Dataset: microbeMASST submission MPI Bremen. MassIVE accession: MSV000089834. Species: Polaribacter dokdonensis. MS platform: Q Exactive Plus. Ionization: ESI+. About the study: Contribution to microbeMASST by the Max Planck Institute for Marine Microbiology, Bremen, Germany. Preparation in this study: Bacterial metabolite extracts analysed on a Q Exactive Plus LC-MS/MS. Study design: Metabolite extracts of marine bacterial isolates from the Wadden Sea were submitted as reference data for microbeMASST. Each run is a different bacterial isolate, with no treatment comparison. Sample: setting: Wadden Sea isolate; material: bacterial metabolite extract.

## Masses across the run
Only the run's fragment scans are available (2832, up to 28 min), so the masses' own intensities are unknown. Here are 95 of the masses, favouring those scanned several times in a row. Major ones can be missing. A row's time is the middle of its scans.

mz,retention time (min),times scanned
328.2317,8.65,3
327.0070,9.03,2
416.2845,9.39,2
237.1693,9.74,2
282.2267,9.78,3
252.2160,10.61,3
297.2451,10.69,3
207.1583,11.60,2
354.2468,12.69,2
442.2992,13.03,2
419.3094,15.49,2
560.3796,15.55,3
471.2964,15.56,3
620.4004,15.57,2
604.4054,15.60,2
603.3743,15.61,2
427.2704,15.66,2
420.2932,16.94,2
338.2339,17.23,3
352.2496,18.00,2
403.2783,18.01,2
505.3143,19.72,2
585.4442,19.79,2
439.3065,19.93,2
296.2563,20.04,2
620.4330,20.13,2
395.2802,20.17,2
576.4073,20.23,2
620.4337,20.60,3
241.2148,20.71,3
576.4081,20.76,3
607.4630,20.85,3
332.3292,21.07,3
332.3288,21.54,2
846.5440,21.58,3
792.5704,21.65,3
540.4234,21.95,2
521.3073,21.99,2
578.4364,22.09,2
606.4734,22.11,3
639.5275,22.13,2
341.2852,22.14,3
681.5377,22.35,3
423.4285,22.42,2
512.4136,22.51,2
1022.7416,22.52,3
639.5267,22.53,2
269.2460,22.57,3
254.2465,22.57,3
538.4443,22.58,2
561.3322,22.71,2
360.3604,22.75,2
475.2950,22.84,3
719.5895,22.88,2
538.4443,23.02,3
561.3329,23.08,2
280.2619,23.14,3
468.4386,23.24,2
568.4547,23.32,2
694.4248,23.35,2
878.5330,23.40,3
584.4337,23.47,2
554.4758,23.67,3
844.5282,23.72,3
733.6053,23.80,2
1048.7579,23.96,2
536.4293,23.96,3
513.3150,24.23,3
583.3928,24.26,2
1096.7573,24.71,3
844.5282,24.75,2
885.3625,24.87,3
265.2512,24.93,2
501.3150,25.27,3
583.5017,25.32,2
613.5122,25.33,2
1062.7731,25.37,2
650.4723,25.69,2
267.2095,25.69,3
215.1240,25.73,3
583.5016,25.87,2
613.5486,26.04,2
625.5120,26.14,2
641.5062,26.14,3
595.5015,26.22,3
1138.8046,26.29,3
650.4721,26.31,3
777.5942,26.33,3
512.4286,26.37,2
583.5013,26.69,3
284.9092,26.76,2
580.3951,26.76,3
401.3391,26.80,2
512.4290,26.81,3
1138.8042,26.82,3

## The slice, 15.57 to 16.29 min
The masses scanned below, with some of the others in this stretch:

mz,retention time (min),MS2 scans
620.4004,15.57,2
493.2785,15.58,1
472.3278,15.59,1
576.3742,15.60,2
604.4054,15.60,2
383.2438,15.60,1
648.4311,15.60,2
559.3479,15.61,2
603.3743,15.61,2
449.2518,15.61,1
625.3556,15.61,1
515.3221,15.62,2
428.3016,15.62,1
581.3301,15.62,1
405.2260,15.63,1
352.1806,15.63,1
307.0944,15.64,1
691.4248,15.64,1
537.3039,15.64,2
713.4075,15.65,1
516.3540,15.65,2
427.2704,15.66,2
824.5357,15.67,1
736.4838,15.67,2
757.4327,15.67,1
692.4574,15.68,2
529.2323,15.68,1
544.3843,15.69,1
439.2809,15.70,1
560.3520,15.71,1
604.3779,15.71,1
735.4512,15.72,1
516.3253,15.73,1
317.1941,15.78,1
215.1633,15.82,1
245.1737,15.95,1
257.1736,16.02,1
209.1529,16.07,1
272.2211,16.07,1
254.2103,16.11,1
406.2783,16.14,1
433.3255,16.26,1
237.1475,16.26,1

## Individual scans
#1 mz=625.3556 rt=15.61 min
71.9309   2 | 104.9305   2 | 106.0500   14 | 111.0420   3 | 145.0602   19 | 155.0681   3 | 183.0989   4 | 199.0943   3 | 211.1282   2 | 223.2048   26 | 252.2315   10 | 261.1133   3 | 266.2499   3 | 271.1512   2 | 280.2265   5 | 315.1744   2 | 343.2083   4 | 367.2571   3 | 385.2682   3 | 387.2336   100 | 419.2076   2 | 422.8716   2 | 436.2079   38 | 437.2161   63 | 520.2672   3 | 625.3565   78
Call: Tentative composition C28H58NaO11S+. Another ion of the same compound would help confirm this.
Peak formulas, by exact mass:
625.3565 C28H58NaO11S+ (precursor)
437.2161 C18H38NaO8S+ (C10H20O3 lost)
387.2336 C18H36NaO7+
223.2048 C15H27O+

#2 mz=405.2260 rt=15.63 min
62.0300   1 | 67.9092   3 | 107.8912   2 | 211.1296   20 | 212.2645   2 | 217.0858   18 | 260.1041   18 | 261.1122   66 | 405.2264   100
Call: Tentative composition C18H38NaO6S+.
Peak formulas, by exact mass:
405.2264 C18H38NaO6S+ (precursor)
261.1122 C10H22NaO4S+ (C8H16O2 lost)
211.1296 C10H20NaO3+ (C8H18O3S lost)
Ranked candidates for C18H38O6S [M+Na]+:
CCCCOCCOCCOCCS(=O)CCOCCOCCCC (in silico) 16%
none of these 84%

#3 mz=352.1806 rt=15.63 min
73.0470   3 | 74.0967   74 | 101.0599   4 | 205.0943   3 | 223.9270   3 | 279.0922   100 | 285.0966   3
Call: By mass alone: 74.0967 C4H12N+. Formula candidates: C23H27ClN+, score 0.31. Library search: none.

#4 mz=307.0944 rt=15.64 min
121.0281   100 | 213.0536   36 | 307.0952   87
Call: Ion C19H15O4+, likely [M+H]+ of C19H14O4; structure open.
Peak formulas, by exact mass:
307.0952 C19H15O4+ (precursor)
213.0536 C13H9O3+ (C6H6O lost)
121.0281 C7H5O2+ (C12H10O2 lost)
Ranked candidates for C19H14O4 [M+H]+:
O=C(c1ccc(O)cc1)c1ccc(O)cc1-c1ccc(O)cc1 15%
[4-(4-hydroxyphenoxy)phenyl]-(4-hydroxyphenyl)methanone, O=C(c1ccc(O)cc1)c1ccc(Oc2ccc(O)cc2)cc1 4%
none of these 81%

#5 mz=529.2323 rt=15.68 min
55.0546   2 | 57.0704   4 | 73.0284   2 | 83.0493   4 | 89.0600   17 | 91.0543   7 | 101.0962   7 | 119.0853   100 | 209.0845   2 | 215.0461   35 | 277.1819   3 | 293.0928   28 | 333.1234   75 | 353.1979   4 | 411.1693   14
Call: By mass alone: 119.0853 C9H11+, 101.0962 C6H13O+, 91.0543 C7H7+, 89.0600 C4H9O2+. Formula: undetermined. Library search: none.

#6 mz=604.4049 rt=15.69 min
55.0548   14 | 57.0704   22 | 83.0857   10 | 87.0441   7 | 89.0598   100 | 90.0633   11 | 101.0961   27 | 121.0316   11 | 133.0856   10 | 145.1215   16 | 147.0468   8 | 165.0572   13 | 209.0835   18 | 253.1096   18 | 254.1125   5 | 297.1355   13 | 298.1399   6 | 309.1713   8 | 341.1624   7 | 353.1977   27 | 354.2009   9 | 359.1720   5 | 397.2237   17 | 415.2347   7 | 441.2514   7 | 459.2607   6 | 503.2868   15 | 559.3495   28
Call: Tentative composition C28H62NO10S+. A better scan would help confirm this.
Peak formulas, by exact mass:
559.3495 C26H55O10S+ (C2H7N lost)
503.2868 C22H47O10S+ (C6H15N lost)
459.2607 C20H43O9S+ (C8H19NO lost)
415.2347 C18H39O8S+ (C10H23NO2 lost)
359.1720 C14H31O8S+
253.1096 C10H21O5S+
209.0835 C8H17O4S+
147.0468 C6H11O2S+
145.1215 C8H17O2+
133.0856 C6H13O3+
121.0316 C4H9O2S+
101.0961 C6H13O+
89.0598 C4H9O2+
87.0441 C4H7O2+
83.0857 C6H11+
57.0704 C4H9+
55.0548 C4H7+

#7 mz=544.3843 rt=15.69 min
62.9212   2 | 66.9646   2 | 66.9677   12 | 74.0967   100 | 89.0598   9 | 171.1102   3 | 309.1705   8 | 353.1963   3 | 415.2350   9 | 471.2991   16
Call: By mass alone: 89.0598 C4H9O2+, 74.0967 C4H12N+. Formula: undetermined. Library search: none.

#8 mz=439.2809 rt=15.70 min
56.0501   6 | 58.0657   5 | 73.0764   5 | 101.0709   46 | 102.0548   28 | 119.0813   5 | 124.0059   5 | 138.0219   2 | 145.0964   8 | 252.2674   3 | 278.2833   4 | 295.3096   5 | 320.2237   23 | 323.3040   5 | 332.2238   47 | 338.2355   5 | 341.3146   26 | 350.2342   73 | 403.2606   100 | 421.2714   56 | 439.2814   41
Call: Losses from the precursor: H2O to 421.2714, 2 H2O to 403.2606. By mass alone: 145.0964 C6H13N2O2+, 119.0813 C4H11N2O2+, 102.0548 C4H8NO2+, 101.0709 C4H9N2O+, 73.0764 C3H9N2+, 56.0501 C3H6N+. Formula: undetermined. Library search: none.

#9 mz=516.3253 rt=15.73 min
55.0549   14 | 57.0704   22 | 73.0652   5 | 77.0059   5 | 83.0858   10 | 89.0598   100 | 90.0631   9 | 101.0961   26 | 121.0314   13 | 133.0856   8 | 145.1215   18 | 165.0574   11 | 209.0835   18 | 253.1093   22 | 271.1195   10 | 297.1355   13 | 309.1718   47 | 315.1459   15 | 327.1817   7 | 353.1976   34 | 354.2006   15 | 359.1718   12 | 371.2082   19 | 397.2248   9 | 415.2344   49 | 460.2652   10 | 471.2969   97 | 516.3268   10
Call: By mass alone: 133.0856 C6H13O3+, 101.0961 C6H13O+, 89.0598 C4H9O2+, 83.0858 C6H11+, 73.0652 C4H9O+, 57.0704 C4H9+. Formula: undetermined. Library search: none.

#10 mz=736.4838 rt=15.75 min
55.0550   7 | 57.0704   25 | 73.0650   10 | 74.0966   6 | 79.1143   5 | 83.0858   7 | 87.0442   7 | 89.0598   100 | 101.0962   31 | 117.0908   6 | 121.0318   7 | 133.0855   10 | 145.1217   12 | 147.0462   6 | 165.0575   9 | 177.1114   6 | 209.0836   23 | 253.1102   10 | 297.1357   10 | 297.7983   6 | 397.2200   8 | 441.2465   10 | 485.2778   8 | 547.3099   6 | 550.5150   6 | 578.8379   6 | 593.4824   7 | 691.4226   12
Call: By mass alone: 133.0855 C6H13O3+, 117.0908 C6H13O2+, 101.0962 C6H13O+, 89.0598 C4H9O2+, 87.0442 C4H7O2+, 83.0858 C6H11+, 74.0966 C4H12N+, 73.0650 C4H9O+, 57.0704 C4H9+. Formula: undetermined. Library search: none.

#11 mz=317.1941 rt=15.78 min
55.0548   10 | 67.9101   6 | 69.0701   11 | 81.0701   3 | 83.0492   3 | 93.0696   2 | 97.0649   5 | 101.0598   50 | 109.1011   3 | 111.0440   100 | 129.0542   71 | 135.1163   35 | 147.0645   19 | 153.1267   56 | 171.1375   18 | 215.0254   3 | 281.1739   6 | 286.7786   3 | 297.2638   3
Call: Ion C16H29O6+, likely [M+H]+ of C16H28O6; structure open.
Peak formulas, by exact mass:
281.1739 C16H25O4+ (2 H2O lost)
171.1375 C10H19O2+ (C6H10O4 lost)
153.1267 C10H17O+ (C6H12O5 lost)
147.0645 C6H11O4+ (C10H18O2 lost)
135.1163 C10H15+ (C6H14O6 lost)
129.0542 C6H9O3+ (C10H20O3 lost)
111.0440 C6H7O2+
101.0598 C5H9O2+
97.0649 C6H9O+
69.0701 C5H9+
55.0548 C4H7+

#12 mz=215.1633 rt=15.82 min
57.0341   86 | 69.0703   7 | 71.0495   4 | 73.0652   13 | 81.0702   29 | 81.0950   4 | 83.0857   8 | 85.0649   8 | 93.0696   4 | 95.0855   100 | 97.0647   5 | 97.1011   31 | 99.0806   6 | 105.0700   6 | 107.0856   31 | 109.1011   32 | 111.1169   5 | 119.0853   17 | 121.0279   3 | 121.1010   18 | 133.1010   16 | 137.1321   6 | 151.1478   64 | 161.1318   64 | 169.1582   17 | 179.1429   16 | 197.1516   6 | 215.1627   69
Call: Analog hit: 3-Hydroxydecanoic acid | CCCCCCCC(O)CC(=O)O | [M+H]+ | delta +26.0157 | +C2H2. 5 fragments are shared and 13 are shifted. Ion C12H23O3+, neutral C12H22O3. The formula is firmer than the structure.
Peak formulas, by exact mass:
215.1627 C12H23O3+ (precursor)
179.1429 C12H19O+ (2 H2O lost)
161.1318 C12H17+ (3 H2O lost)
137.1321 C10H17+ (C2H6O3 lost)
133.1010 C10H13+
121.1010 C9H13+
119.0853 C9H11+
111.1169 C8H15+ (C4H8O3 lost)
109.1011 C8H13+ (C4H10O3 lost)
107.0856 C8H11+
105.0700 C8H9+
99.0806 C6H11O+ (C6H12O2 lost)
97.1011 C7H13+ (C5H10O3 lost)
97.0647 C6H9O+ (C6H14O2 lost)
95.0855 C7H11+ (C5H12O3 lost)
93.0696 C7H9+
85.0649 C5H9O+ (C7H14O2 lost)
83.0857 C6H11+ (C6H12O3 lost)
81.0702 C6H9+ (C6H14O3 lost)
73.0652 C4H9O+ (C8H14O2 lost)
71.0495 C4H7O+ (C8H16O2 lost)
69.0703 C5H9+ (C7H14O3 lost)
57.0341 C3H5O+ (C9H18O2 lost)

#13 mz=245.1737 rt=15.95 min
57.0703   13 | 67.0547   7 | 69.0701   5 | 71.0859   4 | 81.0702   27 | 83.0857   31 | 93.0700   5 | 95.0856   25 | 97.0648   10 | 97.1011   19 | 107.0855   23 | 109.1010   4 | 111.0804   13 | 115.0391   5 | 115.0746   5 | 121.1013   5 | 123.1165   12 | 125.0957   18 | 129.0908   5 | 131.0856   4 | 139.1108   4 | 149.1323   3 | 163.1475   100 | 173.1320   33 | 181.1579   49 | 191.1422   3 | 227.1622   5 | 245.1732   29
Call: Neutral formula C13H24O4 ([M+H]+); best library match Brassylic acid, SMILES O=C(O)CCCCCCCCCCCC(=O)O. Branching and double-bond position are not determined by this spectrum. Class: Lipids and lipid-like molecules > Fatty Acyls.
Peak formulas, by exact mass:
245.1732 C13H25O4+ (precursor)
191.1422 C13H19O+ (3 H2O lost)
181.1579 C12H21O+ (CH2O2 + H2O lost)
173.1320 C13H17+
163.1475 C12H19+
149.1323 C11H17+
139.1108 C9H15O+ (C4H10O3 lost)
131.0856 C10H11+
129.0908 C7H13O2+ (C6H12O2 lost)
125.0957 C8H13O+ (C5H12O3 lost)
123.1165 C9H15+ (C4H10O4 lost)
121.1013 C9H13+
115.0746 C6H11O2+ (C7H14O2 lost)
111.0804 C7H11O+ (C6H14O3 lost)
109.1010 C8H13+ (C5H12O4 lost)
107.0855 C8H11+
97.1011 C7H13+ (C6H12O4 lost)
97.0648 C6H9O+ (C7H16O3 lost)
95.0856 C7H11+ (C6H14O4 lost)
93.0700 C7H9+
83.0857 C6H11+ (C7H14O4 lost)
81.0702 C6H9+ (C7H16O4 lost)
71.0859 C5H11+ (C8H14O4 lost)
69.0701 C5H9+ (C8H16O4 lost)
67.0547 C5H7+ (C8H18O4 lost)
57.0703 C4H9+ (C9H16O4 lost)

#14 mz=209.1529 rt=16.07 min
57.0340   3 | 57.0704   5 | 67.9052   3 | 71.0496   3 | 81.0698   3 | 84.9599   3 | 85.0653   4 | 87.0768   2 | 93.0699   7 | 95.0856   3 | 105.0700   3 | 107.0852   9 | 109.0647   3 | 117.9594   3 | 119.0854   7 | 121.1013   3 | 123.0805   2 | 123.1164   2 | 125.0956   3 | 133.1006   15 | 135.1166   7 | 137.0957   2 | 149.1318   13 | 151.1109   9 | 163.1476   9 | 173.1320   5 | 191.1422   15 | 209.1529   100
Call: Ion formula C13H21O2+; adduct and structure open.
Peak formulas, by exact mass:
209.1529 C13H21O2+ (precursor)
191.1422 C13H19O+ (H2O lost)
173.1320 C13H17+ (2 H2O lost)
163.1476 C12H19+ (CH2O2 lost)
151.1109 C10H15O+ (C3H6O lost)
149.1318 C11H17+ (C2H4O2 lost)
137.0957 C9H13O+ (C4H8O lost)
135.1166 C10H15+ (C3H6O2 lost)
133.1006 C10H13+ (C3H8O2 lost)
125.0956 C8H13O+ (C5H8O lost)
123.1164 C9H15+ (C4H6O2 lost)
123.0805 C8H11O+ (C5H10O lost)
121.1013 C9H13+ (C4H8O2 lost)
119.0854 C9H11+ (C4H10O2 lost)
109.0647 C7H9O+ (C6H12O lost)
107.0852 C8H11+ (C5H10O2 lost)
105.0700 C8H9+ (C5H12O2 lost)
95.0856 C7H11+ (C6H10O2 lost)
93.0699 C7H9+ (C6H12O2 lost)
85.0653 C5H9O+ (C8H12O lost)
81.0698 C6H9+ (C7H12O2 lost)
71.0496 C4H7O+ (C9H14O lost)
57.0704 C4H9+ (C9H12O2 lost)
57.0340 C3H5O+ (C10H16O lost)

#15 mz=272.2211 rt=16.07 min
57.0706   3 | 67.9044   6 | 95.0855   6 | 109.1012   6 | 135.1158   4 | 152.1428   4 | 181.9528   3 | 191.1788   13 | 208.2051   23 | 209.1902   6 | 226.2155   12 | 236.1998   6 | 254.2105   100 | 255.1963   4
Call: Ion C15H30NO3+, likely [M+H]+ of C15H29NO3; structure open.
Peak formulas, by exact mass:
254.2105 C15H28NO2+ (H2O lost)
236.1998 C15H26NO+ (2 H2O lost)
226.2155 C14H28NO+ (CH2O2 lost)
209.1902 C14H25O+ (CH5NO2 lost)
208.2051 C14H26N+ (CH2O2 + H2O lost)
191.1788 C14H23+
135.1158 C10H15+
109.1012 C8H13+ (C7H17NO3 lost)
95.0855 C7H11+ (C8H19NO3 lost)
Ranked candidates for C15H29NO3 [M+H]+:
15-amino-15-oxopentadecanoic acid, NC(=O)CCCCCCCCCCCCCC(=O)O (in silico) 16%
none of these 84%

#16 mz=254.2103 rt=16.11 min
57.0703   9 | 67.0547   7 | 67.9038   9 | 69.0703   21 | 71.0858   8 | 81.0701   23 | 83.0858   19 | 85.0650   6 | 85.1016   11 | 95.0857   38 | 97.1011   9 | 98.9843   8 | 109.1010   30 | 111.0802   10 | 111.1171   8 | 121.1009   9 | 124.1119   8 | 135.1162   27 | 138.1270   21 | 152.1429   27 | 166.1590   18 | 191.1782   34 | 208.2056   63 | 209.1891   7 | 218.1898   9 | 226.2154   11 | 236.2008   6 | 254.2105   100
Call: Comes out with scan 15, and the two masses fit one molecule, C15H29NO3, as [M+H]+ there and [M+H-H2O]+ here. The ion is then C15H28NO2+.
Peak formulas, by exact mass:
254.2105 C15H28NO2+ (precursor)
236.2008 C15H26NO+ (H2O lost)
226.2154 C14H28NO+ (CO lost)
218.1898 C15H24N+ (2 H2O lost)
209.1891 C14H25O+ (CH3NO lost)
208.2056 C14H26N+ (CH2O2 lost)
191.1782 C14H23+ (CH5NO2 lost)
166.1590 C11H20N+ (C4H8O2 lost)
152.1429 C10H18N+ (C5H10O2 lost)
138.1270 C9H16N+ (C6H12O2 lost)
135.1162 C10H15+ (C5H13NO2 lost)
124.1119 C8H14N+ (C7H14O2 lost)
121.1009 C9H13+ (C6H15NO2 lost)
111.1171 C8H15+ (C7H13NO2 lost)
111.0802 C7H11O+ (C8H17NO lost)
109.1010 C8H13+ (C7H15NO2 lost)
97.1011 C7H13+ (C8H15NO2 lost)
95.0857 C7H11+ (C8H17NO2 lost)
85.1016 C6H13+ (C9H15NO2 lost)
85.0650 C5H9O+ (C10H19NO lost)
83.0858 C6H11+ (C9H17NO2 lost)
81.0701 C6H9+ (C9H19NO2 lost)
71.0858 C5H11+ (C10H17NO2 lost)
69.0703 C5H9+ (C10H19NO2 lost)
67.0547 C5H7+ (C10H21NO2 lost)
57.0703 C4H9+ (C11H19NO2 lost)

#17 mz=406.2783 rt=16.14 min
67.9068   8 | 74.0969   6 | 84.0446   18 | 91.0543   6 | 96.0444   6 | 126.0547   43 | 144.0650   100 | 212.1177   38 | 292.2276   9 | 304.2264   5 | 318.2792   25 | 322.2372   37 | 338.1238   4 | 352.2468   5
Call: Ion C20H40NO7+, likely [M+H]+ of C20H39NO7; structure open.
Peak formulas, by exact mass:
352.2468 C20H34NO4+ (3 H2O lost)
322.2372 C19H32NO3+
304.2264 C19H30NO2+
292.2276 C18H30NO2+
144.0650 C6H10NO3+
126.0547 C6H8NO2+
96.0444 C5H6NO+
91.0543 C7H7+
84.0446 C4H6NO+
74.0969 C4H12N+
Ranked candidates for C20H39NO7 [M+H]+:
CCCCCCCCCCCC(O)CC(=O)NC(C=O)C(O)C(O)C(O)CO 15%
CCCCCCCCCCCC(O)CC(=O)NC1C(O)OC(CO)C(O)C1O (in silico) 6%
CCCCCCCCCCCCC(O)C(=O)NC(C=O)C(O)C(O)C(O)CO 4%
none of these 75%

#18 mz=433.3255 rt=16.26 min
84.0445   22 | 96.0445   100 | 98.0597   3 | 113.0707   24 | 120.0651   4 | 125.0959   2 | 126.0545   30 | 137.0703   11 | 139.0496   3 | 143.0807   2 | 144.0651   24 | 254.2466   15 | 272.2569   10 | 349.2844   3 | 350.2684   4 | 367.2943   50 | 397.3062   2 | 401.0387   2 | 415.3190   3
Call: Tentative composition C22H45N2O6+.
Peak formulas, by exact mass:
367.2943 C21H39N2O3+
350.2684 C21H36NO3+
254.2466 C16H32NO+ (C6H13NO5 lost)
144.0651 C6H10NO3+
137.0703 C7H9N2O+
126.0545 C6H8NO2+
113.0707 C5H9N2O+
96.0445 C5H6NO+
84.0445 C4H6NO+

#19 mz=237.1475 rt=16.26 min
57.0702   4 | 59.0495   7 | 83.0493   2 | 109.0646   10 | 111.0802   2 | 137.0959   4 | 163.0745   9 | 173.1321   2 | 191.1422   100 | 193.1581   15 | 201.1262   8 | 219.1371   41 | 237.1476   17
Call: Ion C14H21O3+, likely [M+H]+ of C14H20O3; structure open.
Peak formulas, by exact mass:
237.1476 C14H21O3+ (precursor)
219.1371 C14H19O2+ (H2O lost)
193.1581 C13H21O+ (CO2 lost)
191.1422 C13H19O+ (CH2O2 lost)
163.0745 C10H11O2+ (C4H10O lost)
137.0959 C9H13O+ (C5H8O2 lost)
109.0646 C7H9O+ (C7H12O2 lost)
59.0495 C3H7O+ (C11H14O2 lost)

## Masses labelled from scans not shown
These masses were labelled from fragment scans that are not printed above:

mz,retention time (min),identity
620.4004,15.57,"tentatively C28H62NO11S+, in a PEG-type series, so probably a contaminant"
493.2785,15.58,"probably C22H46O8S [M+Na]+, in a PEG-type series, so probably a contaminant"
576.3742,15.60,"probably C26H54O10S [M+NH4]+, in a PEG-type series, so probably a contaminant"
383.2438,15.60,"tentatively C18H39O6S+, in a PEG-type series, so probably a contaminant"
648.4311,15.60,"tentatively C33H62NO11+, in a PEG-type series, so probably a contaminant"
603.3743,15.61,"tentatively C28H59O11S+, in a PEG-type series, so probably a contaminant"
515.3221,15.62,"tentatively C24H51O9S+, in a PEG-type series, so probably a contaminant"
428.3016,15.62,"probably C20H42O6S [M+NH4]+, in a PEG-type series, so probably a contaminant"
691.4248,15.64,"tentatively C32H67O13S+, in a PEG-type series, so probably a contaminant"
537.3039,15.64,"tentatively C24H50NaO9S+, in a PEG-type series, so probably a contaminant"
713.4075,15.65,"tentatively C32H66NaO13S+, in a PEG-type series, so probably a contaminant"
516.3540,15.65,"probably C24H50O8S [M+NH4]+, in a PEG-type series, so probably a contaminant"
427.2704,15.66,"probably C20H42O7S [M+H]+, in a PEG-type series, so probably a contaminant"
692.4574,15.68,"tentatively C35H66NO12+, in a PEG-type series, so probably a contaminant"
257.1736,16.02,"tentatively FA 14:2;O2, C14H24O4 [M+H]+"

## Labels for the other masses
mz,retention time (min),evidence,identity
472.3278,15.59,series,"likely a PEG-type polymer or detergent, one of a series 44.026 Da apart in neutral mass"
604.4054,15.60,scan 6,"tentatively C28H62NO10S+, in a PEG-type series, so probably a contaminant"
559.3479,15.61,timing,"probably [M+H]+ of the molecule that gives 576.3742 (C26H54O10S), in a PEG-type series, so probably a contaminant"
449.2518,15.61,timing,"probably [M+Na]+ of the molecule that gives 427.2704 (C20H42O7S), in a PEG-type series, so probably a contaminant"
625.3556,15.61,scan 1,"tentatively C28H58NaO11S+, in a PEG-type series, so probably a contaminant"
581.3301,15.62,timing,"probably [M+Na]+ of the molecule that gives 576.3742 (C26H54O10S), in a PEG-type series, so probably a contaminant"
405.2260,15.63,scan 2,"tentatively C18H38NaO6S+, in a PEG-type series, so probably a contaminant"
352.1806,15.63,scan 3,no label
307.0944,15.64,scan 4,probably C19H14O4 [M+H]+
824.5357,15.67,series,"likely a PEG-type polymer or detergent, one of a series 44.026 Da apart in neutral mass"
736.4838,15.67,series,"likely a PEG-type polymer or detergent, one of a series 44.026 Da apart in neutral mass"
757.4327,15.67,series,"likely a PEG-type polymer or detergent, one of a series 44.026 Da apart in neutral mass"
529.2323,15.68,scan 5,no label
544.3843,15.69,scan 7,no label
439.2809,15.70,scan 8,no label
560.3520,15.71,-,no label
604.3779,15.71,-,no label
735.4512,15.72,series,"likely a PEG-type polymer or detergent, one of a series 44.026 Da apart in neutral mass"
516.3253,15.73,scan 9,no label
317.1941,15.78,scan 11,probably C16H28O6 [M+H]+
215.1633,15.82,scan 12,probably C12H22O3 [M+H]+
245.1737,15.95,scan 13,"putatively Brassylic acid or an isomer, C13H24O4 [M+H]+, usually a lab contaminant"
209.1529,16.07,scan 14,C13H21O2+
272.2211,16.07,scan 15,probably C15H29NO3 [M+H]+
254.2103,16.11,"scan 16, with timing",probably [M+H-H2O]+ of the molecule that gives 272.2211 (C15H29NO3)
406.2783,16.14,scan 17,probably C20H39NO7 [M+H]+
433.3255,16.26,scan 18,tentatively C22H45N2O6+
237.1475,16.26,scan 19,probably C14H20O3 [M+H]+

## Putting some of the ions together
- At 15.60 min, 3 masses probably come from one molecule, C26H54O10S, in a PEG-type series, so probably a contaminant: 576.3742 [M+NH4]+, 559.3479 [M+H]+ and 581.3301 [M+Na]+.
- At 15.66 min, 2 masses probably come from one molecule, C20H42O7S, in a PEG-type series, so probably a contaminant: 427.2704 [M+H]+ and 449.2518 [M+Na]+.
- At 16.07 min, 2 masses probably come from one molecule, C15H29NO3: 272.2211 [M+H]+ and 254.2103 [M+H-H2O]+.